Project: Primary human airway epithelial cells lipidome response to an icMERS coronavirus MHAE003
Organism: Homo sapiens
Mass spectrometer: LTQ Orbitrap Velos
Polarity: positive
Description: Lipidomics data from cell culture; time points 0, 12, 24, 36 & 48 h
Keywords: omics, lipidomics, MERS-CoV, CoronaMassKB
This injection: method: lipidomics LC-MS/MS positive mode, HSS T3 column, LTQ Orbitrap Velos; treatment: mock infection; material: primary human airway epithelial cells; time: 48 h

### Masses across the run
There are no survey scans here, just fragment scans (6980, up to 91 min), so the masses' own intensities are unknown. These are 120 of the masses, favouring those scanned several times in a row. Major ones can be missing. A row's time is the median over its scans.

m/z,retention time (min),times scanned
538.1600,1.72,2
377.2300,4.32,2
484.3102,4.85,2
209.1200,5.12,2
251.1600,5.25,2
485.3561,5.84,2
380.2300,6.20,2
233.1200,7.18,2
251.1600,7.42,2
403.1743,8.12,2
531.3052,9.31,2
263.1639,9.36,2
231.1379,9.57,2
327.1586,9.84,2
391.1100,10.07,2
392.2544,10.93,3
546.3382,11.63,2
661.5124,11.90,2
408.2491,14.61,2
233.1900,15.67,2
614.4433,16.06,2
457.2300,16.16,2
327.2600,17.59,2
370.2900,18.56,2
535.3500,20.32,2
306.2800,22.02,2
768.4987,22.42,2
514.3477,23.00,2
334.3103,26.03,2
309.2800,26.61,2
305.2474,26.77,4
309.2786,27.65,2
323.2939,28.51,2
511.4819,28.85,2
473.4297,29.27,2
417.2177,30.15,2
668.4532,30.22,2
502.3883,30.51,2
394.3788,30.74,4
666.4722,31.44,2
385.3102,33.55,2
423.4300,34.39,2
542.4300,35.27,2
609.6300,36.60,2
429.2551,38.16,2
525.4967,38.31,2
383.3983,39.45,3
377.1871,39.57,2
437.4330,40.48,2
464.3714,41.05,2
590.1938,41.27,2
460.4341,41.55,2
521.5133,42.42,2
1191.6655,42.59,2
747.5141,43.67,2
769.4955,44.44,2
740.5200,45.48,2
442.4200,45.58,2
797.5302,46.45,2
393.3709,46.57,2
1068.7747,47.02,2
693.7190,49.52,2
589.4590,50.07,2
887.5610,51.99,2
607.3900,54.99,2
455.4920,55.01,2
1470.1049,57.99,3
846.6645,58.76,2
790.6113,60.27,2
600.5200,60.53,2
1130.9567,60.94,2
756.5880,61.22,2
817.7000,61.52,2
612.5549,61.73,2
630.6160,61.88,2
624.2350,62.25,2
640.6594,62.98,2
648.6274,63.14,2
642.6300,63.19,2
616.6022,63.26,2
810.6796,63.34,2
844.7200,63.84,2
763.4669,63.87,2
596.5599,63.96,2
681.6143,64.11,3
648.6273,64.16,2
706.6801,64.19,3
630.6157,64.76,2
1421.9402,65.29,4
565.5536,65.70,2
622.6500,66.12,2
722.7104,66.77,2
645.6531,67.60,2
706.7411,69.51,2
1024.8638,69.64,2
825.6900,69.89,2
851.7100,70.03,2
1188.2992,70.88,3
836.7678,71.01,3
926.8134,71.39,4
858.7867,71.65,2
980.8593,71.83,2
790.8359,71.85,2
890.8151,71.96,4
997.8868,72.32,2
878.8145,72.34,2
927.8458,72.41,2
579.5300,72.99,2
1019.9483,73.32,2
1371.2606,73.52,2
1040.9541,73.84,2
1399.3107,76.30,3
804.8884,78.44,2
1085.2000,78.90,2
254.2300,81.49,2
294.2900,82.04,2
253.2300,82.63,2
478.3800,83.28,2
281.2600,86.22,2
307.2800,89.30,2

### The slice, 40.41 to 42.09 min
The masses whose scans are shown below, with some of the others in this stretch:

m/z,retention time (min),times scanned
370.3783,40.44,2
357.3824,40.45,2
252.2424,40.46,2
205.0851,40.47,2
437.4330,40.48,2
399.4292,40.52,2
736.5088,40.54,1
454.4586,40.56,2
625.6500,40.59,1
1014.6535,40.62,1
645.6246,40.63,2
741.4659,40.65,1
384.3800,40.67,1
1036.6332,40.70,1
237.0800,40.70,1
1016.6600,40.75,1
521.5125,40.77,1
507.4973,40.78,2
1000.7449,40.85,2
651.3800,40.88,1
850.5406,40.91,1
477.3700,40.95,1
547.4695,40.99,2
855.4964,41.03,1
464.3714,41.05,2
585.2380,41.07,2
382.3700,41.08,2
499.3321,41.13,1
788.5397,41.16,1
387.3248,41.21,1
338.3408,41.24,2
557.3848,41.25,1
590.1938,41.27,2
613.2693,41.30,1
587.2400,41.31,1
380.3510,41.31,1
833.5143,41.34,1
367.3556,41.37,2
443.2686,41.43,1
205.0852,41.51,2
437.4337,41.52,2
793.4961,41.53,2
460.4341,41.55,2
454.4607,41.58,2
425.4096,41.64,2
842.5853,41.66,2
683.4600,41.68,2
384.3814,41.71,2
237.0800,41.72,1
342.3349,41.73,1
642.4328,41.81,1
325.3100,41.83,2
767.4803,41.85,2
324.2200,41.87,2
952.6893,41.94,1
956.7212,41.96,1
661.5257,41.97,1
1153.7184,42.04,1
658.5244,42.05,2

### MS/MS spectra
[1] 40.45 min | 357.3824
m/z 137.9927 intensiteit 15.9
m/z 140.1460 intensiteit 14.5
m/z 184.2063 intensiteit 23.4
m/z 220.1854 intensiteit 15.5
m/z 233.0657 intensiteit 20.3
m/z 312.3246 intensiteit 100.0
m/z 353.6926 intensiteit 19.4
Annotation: Ranked ion formulas (unconfirmed): C22H49N2O+, score 0.24. Mass differences fit C2H7N to 312.3246.

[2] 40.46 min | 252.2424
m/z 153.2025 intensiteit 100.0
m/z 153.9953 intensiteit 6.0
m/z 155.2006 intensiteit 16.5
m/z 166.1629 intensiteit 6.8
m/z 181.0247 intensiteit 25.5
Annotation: The ion is C15H30N3+. This scan alone may not settle the call. Much of the strong signal is not assigned to this ion.

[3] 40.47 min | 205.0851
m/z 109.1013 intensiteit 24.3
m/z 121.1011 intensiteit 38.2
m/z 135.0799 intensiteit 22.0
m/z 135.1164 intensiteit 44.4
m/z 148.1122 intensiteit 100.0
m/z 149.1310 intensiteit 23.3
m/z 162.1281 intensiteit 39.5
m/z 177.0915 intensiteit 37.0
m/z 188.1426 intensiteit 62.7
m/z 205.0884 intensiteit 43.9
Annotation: Ion formula probably C12H13O3+. The call may need more than this one scan.

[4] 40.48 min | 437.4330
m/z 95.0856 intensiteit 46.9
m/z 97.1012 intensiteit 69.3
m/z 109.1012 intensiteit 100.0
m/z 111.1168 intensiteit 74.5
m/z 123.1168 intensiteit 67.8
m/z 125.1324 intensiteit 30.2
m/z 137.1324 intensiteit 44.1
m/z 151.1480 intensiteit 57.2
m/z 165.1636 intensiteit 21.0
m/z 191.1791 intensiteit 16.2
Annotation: C29H57O2+; most likely C29H56O2 as [M+H]+. No structure assigned.
Fragment ions:
- m/z 95.0856 C7H11+
- m/z 97.1012 C7H13+
- m/z 109.1012 C8H13+
- m/z 111.1168 C8H15+
- m/z 123.1168 C9H15+
- m/z 125.1324 C9H17+
- m/z 137.1324 C10H17+
- m/z 151.1480 C11H19+
- m/z 165.1636 C12H21+
- m/z 191.1791 C14H23+

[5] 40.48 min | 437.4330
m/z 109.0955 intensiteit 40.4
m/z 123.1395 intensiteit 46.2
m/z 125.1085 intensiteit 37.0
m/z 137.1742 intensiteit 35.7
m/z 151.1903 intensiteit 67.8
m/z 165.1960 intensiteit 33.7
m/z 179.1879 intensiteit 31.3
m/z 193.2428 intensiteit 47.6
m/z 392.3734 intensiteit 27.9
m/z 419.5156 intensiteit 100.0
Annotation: The ion is C29H57O2+. This scan alone may not settle the call. Much of the strong signal is not assigned to this ion.

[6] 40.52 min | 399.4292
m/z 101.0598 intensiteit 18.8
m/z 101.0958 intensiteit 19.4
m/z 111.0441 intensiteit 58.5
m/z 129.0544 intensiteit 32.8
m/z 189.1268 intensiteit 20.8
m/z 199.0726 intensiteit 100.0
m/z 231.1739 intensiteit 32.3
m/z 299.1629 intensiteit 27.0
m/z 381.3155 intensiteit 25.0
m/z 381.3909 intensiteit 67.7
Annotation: Not annotated.

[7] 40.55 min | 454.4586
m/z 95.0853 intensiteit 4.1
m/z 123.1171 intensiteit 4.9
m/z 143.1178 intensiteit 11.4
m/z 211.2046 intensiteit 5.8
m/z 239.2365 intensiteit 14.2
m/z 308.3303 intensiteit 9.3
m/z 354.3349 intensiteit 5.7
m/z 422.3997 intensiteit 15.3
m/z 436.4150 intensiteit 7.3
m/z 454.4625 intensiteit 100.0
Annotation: Ion formula probably C29H60NO2+. This scan alone may not settle the call.

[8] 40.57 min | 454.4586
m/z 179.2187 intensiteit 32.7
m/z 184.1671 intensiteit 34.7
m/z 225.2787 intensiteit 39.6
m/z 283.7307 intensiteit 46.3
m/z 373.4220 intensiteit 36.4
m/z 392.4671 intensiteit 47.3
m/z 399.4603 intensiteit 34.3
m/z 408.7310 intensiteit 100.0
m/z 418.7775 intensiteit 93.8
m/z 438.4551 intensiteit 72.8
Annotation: Ion formula probably C29H60NO2+. This scan alone may not settle the call. Much of the strong signal is not assigned to this ion.

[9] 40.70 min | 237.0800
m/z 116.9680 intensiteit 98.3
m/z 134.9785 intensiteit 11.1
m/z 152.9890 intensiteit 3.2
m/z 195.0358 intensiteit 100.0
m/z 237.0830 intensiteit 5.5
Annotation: Reads as inorganic or metal-containing ion.

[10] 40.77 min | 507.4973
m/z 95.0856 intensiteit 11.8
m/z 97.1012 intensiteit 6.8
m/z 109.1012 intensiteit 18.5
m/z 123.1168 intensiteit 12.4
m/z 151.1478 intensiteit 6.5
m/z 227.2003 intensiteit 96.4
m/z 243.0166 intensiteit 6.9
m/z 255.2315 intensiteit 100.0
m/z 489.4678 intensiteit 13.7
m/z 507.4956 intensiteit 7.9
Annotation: Ranked ion formulas (unconfirmed): C31H63N4O+, score 0.14. Small ions: 151.1478 C11H19+, 123.1168 C9H15+, 109.1012 C8H13+, 97.1012 C7H13+, 95.0856 C7H11+.

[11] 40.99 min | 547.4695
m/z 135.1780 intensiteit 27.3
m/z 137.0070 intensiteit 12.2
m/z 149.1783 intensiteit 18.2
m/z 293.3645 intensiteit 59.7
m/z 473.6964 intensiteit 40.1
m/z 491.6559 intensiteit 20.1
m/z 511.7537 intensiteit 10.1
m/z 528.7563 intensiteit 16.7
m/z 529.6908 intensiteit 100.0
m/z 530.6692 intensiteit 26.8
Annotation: The ion is C35H63O4+. This scan alone may not settle the call.

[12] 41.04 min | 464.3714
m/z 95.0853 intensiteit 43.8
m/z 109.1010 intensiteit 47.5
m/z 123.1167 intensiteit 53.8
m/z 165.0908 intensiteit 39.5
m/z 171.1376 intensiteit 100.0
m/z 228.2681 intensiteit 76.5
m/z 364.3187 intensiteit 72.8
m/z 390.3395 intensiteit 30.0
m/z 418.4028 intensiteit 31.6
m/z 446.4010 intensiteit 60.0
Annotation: Ion formula probably C28H50NO4+.
Fragment ions:
- m/z 95.0853 C7H11+
- m/z 109.1010 C8H13+
- m/z 123.1167 C9H15+
- m/z 165.0908 C10H13O2+
- m/z 171.1376 C10H19O2+
- m/z 228.2681 C15H34N+
- m/z 364.3187 C23H42NO2+
- m/z 390.3395 C25H44NO2+ (loss of C3H6O2)

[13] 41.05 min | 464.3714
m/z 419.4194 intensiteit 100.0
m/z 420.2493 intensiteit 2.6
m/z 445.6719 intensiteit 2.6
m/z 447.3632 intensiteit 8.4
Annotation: Ion formula probably C28H50NO4+. This scan alone may not settle the call. Much of the strong signal is not assigned to this ion.

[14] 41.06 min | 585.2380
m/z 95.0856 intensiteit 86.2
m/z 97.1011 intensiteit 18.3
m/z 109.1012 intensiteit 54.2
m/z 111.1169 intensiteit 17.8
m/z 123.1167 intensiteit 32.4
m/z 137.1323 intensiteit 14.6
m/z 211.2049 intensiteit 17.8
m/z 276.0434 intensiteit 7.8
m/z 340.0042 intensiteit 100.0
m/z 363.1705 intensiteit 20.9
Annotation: Small ions: 137.1323 C10H17+, 123.1167 C9H15+, 111.1169 C8H15+, 109.1012 C8H13+, 97.1011 C7H13+, 95.0856 C7H11+.

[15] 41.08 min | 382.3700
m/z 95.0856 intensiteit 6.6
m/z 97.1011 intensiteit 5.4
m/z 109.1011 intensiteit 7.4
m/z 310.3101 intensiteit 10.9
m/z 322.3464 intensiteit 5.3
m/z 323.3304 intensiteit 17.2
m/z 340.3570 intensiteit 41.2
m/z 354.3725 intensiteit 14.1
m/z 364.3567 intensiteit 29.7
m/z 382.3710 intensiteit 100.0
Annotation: Small ions: 109.1011 C8H13+, 97.1011 C7H13+, 95.0856 C7H11+.

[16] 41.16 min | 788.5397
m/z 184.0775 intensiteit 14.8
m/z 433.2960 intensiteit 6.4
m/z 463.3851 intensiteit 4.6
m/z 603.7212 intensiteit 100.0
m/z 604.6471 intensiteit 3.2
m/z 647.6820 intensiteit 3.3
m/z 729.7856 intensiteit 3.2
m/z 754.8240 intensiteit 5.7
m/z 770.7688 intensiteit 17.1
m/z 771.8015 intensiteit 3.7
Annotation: Ion formula probably C42H79NO10P+. This scan alone may not settle the call. Much of the strong signal is not assigned to this ion.

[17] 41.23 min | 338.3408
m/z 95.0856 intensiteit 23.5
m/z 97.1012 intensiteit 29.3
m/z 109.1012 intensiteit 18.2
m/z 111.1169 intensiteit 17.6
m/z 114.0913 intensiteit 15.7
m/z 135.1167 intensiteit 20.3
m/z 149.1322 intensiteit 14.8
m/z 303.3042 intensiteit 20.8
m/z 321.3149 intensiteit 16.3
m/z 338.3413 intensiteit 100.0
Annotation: C22H44NO+; most likely C22H43NO as [M+H]+. No structure assigned. Likely class: Fatty Acyls.
Fragment ions:
- m/z 95.0856 C7H11+
- m/z 97.1012 C7H13+
- m/z 109.1012 C8H13+
- m/z 111.1169 C8H15+
- m/z 114.0913 C6H12NO+
- m/z 135.1167 C10H15+
- m/z 149.1322 C11H17+
- m/z 303.3042 C22H39+ (loss of H2O + NH3)
- m/z 321.3149 C22H41O+ (loss of NH3)
- m/z 338.3413 precursor

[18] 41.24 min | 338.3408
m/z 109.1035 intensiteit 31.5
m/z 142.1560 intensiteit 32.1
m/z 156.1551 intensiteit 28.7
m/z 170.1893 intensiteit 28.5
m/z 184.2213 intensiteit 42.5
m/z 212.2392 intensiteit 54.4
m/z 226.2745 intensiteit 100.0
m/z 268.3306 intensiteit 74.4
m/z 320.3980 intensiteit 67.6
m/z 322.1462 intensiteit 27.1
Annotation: Ion formula probably C22H44NO+. Much of the strong signal is not assigned to this ion.

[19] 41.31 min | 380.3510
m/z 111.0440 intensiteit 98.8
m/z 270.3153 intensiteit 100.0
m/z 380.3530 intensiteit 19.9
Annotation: C24H46NO2+; most likely C24H45NO2 as [M+H]+. No structure assigned.
Candidates for C24H45NO2 [M+H]+, with the chance of each:
- CCCCCCCCCCCCCCCCCCNCc1ccc(CO)o1 (in silico) 23%
- not listed 77%
Fragment ions:
- m/z 111.0440 C6H7O2+
- m/z 270.3153 C18H40N+
- m/z 380.3530 precursor

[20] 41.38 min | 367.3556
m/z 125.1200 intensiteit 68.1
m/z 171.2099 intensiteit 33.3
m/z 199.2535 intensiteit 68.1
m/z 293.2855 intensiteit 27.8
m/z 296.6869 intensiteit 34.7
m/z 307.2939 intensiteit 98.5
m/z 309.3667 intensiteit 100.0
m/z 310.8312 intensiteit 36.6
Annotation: C24H47O2+; most likely C24H46O2 as [M+H]+. No structure assigned. Much of the strong signal is not assigned to this ion.

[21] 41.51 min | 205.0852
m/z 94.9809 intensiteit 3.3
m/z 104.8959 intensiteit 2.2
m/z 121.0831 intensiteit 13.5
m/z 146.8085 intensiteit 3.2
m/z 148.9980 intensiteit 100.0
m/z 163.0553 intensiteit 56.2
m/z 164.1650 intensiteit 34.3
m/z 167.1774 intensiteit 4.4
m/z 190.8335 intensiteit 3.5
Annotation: Ion formula probably C12H13O3+. This scan alone may not settle the call. Much of the strong signal is not assigned to this ion.

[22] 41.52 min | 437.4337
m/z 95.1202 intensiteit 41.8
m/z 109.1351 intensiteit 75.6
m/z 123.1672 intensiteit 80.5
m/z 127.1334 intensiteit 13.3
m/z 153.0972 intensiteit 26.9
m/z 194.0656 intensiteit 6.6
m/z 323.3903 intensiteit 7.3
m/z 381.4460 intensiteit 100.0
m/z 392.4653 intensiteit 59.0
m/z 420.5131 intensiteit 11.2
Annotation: The ion is C29H57O2+. This scan alone may not settle the call. Much of the strong signal is not assigned to this ion.

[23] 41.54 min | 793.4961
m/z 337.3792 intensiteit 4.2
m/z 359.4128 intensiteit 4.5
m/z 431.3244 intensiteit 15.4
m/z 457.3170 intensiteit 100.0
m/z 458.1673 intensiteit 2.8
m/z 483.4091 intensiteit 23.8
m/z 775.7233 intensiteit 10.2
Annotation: Ion formula probably C42H75NaO10P+.
Fragment ions:
- m/z 431.3244 C22H49NaO4P+

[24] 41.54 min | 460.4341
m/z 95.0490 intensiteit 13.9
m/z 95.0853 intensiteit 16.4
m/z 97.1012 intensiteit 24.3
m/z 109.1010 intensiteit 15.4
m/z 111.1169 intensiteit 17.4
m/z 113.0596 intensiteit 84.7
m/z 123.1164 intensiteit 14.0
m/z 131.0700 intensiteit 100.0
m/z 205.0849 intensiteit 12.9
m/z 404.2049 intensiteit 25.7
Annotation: Ranked ion formulas (unconfirmed): C27H58NO4+, score 0.61. Assuming C27H58NO4+: assigned ions: 131.0700 C6H11O3+, 123.1164 C9H15+, 113.0596 C6H9O2+, 111.1169 C8H15+, 109.1010 C8H13+, 97.1012 C7H13+, 95.0853 C7H11+, 95.0490 C6H7O+.

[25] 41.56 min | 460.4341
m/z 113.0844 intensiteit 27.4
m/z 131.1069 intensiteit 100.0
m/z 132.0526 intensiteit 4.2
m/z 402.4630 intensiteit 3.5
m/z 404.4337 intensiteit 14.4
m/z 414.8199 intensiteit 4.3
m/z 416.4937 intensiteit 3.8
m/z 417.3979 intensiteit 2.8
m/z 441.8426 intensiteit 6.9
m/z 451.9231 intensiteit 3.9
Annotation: Ion formula probably C27H58NO4+.
Fragment ions:
- m/z 131.1069 C7H15O2+

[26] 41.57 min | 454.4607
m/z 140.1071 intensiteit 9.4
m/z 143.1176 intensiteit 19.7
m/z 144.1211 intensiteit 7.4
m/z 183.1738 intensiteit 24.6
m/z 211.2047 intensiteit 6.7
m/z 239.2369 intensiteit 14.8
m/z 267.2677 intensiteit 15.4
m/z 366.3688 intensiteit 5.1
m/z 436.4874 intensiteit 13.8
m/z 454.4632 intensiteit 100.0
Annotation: Ion formula probably C29H60NO2+. This ion alone may not settle the call.
Fragment ions:
- m/z 183.1738 C12H23O+
- m/z 211.2047 C14H27O+
- m/z 239.2369 C16H31O+
- m/z 267.2677 C18H35O+
- m/z 454.4632 precursor

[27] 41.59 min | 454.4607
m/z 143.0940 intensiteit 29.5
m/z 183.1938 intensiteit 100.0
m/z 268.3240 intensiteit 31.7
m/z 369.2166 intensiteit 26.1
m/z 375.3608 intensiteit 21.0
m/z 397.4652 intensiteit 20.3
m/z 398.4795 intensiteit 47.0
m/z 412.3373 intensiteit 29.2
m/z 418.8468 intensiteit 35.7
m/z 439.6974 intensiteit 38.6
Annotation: Ion formula probably C29H60NO2+. This ion alone may not settle the call. Much of the strong signal is not assigned to this ion.

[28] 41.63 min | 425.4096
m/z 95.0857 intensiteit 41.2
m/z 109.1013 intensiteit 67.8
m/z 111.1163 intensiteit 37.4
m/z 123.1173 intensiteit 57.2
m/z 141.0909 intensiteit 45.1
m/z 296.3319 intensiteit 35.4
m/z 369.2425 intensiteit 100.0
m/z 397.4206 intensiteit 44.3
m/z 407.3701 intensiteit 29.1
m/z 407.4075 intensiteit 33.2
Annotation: Small ions: 123.1173 C9H15+, 111.1163 C8H15+, 109.1013 C8H13+, 95.0857 C7H11+.

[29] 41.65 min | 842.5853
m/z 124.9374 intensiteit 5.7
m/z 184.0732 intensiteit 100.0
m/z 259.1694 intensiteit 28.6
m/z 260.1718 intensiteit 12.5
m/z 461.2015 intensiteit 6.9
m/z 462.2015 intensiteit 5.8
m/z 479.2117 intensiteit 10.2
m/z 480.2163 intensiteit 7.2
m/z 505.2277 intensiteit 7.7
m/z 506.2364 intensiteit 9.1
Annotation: C46H85NO10P+; most likely C46H84NO10P as [M+H]+. No structure assigned. Likely class: Glycerophospholipids.
Fragment ions:
- m/z 184.0732 C5H15NO4P+
- m/z 259.1694 C17H23O2+

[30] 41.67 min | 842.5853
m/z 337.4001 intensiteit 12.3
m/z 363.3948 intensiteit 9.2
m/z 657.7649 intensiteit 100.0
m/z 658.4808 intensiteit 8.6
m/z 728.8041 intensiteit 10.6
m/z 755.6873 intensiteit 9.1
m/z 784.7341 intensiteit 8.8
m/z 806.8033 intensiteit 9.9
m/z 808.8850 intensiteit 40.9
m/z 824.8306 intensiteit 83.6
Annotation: Ion formula probably C46H85NO10P+. This scan alone may not settle the call. Much of the strong signal is not assigned to this ion.

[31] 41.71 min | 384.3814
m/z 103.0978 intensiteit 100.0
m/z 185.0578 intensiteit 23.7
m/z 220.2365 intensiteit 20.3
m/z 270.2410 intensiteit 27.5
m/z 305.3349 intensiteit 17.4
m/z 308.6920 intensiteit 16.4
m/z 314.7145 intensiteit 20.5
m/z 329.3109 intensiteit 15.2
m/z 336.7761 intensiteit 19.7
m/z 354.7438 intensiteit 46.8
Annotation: Ion formula probably C24H50NO2+.

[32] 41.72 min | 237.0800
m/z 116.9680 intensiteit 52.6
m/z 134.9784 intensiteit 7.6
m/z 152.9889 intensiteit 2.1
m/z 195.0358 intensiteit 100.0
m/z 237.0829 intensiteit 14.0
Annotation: Reads as inorganic or metal-containing ion.

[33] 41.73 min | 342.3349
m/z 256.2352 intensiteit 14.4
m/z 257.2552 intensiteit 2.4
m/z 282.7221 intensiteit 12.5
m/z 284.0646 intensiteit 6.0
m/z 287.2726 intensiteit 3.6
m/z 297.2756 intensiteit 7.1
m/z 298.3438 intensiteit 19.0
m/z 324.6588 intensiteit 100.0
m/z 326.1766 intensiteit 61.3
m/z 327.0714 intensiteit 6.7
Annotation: Ion formula probably C21H44NO2+. This scan alone may not settle the call. Much of the strong signal is not assigned to this ion.

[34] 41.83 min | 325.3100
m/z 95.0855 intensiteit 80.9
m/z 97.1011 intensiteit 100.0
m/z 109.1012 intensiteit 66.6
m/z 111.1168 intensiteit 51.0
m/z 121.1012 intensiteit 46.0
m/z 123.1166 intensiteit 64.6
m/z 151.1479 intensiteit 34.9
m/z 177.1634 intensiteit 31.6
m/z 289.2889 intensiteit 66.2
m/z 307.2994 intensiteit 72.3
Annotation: C21H41O2+; most likely C21H40O2 as [M+H]+. No structure assigned. Likely class: Fatty Acyls.
Fragment ions:
- m/z 95.0855 C7H11+
- m/z 97.1011 C7H13+
- m/z 109.1012 C8H13+
- m/z 111.1168 C8H15+
- m/z 121.1012 C9H13+
- m/z 123.1166 C9H15+
- m/z 151.1479 C11H19+
- m/z 177.1634 C13H21+
- m/z 289.2889 C21H37+ (loss of 2 H2O)
- m/z 307.2994 C21H39O+ (loss of H2O)

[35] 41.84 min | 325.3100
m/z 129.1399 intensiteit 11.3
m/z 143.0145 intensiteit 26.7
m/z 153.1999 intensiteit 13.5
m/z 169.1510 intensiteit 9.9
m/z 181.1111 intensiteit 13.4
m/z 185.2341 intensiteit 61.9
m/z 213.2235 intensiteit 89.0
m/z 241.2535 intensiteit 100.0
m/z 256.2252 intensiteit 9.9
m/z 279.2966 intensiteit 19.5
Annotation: The ion is C21H41O2+. This scan alone may not settle the call. Much of the strong signal is not assigned to this ion.

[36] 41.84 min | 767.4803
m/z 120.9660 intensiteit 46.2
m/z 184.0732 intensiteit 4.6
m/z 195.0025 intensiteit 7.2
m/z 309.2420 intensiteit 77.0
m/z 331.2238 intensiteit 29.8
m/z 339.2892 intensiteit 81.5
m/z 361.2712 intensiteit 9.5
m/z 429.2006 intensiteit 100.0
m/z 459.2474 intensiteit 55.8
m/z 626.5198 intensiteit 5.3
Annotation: C40H73NaO10P+; most likely C40H73O10P as [M+Na]+. No structure assigned. Likely class: Glycerophospholipids.
Fragment ions:
- m/z 195.0025 C3H9NaO6P+
- m/z 331.2238 C19H32NaO3+

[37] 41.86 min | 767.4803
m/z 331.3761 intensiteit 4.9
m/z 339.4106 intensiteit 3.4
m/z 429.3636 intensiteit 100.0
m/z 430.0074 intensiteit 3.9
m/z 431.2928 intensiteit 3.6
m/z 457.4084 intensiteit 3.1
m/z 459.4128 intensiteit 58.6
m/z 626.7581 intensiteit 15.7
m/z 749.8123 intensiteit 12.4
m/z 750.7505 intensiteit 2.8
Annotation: C40H73NaO10P+; most likely C40H73O10P as [M+Na]+. No structure assigned. This scan alone may not settle the call.

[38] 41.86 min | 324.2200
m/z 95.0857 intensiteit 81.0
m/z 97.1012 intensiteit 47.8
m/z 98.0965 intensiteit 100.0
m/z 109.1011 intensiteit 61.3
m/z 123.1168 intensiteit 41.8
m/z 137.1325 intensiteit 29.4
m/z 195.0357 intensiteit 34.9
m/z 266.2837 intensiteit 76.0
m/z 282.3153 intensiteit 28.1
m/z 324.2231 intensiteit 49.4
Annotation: Small ions: 137.1325 C10H17+, 123.1168 C9H15+, 109.1011 C8H13+, 98.0965 C6H12N+, 97.1012 C7H13+, 95.0857 C7H11+.

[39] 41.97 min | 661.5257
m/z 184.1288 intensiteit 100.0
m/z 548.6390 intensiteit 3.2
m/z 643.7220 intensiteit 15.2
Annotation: Ion formula probably C36H74N2O6P+. This scan alone may not settle the call. Much of the strong signal is not assigned to this ion.

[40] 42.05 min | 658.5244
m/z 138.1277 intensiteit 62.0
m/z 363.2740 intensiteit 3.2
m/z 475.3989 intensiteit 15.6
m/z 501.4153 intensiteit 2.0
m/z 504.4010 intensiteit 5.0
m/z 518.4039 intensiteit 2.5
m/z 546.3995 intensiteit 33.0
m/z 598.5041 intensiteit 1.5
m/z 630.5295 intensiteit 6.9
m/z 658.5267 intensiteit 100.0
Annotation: Reads as inorganic or metal-containing ion. This scan alone may not settle the call.

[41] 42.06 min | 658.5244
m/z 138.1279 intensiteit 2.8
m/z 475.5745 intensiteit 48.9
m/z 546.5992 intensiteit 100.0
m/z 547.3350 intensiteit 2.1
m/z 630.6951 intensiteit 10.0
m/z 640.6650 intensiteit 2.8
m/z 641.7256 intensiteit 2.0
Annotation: Reads as inorganic or metal-containing ion. This scan alone may not settle the call.

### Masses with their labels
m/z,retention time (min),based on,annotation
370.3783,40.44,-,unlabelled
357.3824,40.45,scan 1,unlabelled
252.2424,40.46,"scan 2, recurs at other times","probably C15H30N3+ (the spectrum may be mixed) (perhaps background, or a peak's tail)"
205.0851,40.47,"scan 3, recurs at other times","tentatively C12H13O3+ (perhaps background, or a peak's tail)"
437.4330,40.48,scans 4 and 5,probably C29H56O2 [M+H]+
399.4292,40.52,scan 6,unlabelled
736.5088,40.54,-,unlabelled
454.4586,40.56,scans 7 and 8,tentatively C29H60NO2+
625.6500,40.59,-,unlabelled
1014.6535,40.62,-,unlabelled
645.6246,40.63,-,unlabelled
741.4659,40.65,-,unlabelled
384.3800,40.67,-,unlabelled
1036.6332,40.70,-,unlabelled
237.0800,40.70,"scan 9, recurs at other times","probably an inorganic or metal-containing ion (perhaps background, or a peak's tail)"
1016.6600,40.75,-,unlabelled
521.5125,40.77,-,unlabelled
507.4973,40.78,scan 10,unlabelled
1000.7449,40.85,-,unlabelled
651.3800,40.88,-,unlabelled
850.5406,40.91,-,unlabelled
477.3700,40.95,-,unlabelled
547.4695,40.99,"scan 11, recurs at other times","probably C35H63O4+ (perhaps background, or a peak's tail)"
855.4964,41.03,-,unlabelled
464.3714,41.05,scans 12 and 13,tentatively C28H50NO4+
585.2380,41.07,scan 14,unlabelled
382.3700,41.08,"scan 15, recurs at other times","unlabelled (perhaps background, or a peak's tail)"
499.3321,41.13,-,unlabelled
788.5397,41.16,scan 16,tentatively C42H79NO10P+ (the spectrum may be mixed)
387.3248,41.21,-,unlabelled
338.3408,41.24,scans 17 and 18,probably C22H43NO [M+H]+
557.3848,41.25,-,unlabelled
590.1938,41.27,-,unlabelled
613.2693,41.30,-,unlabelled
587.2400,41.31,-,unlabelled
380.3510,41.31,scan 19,probably C24H45NO2 [M+H]+
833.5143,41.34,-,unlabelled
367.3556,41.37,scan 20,probably C24H46O2 [M+H]+ (the spectrum may be mixed)
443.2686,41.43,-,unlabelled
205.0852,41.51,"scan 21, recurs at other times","tentatively C12H13O3+ (the spectrum may be mixed) (perhaps background, or a peak's tail)"
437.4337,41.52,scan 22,probably C29H57O2+ (the spectrum may be mixed)
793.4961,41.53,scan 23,tentatively C42H75NaO10P+
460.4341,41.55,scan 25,tentatively C27H58NO4+
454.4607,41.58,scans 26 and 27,tentatively C29H60NO2+
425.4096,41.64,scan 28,unlabelled
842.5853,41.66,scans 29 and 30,probably C46H84NO10P [M+H]+
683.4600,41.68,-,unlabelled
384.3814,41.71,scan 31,tentatively C24H50NO2+
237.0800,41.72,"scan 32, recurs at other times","probably an inorganic or metal-containing ion (perhaps background, or a peak's tail)"
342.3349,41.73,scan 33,tentatively C21H44NO2+ (the spectrum may be mixed)
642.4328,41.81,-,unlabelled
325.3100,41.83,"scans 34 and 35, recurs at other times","probably C21H40O2 [M+H]+ (perhaps background, or a peak's tail)"
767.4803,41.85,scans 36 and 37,probably C40H73O10P [M+Na]+
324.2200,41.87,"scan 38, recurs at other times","unlabelled (perhaps background, or a peak's tail)"
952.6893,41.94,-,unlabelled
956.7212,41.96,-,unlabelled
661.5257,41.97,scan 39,tentatively C36H74N2O6P+ (the spectrum may be mixed)
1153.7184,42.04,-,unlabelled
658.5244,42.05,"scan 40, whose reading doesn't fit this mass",unlabelled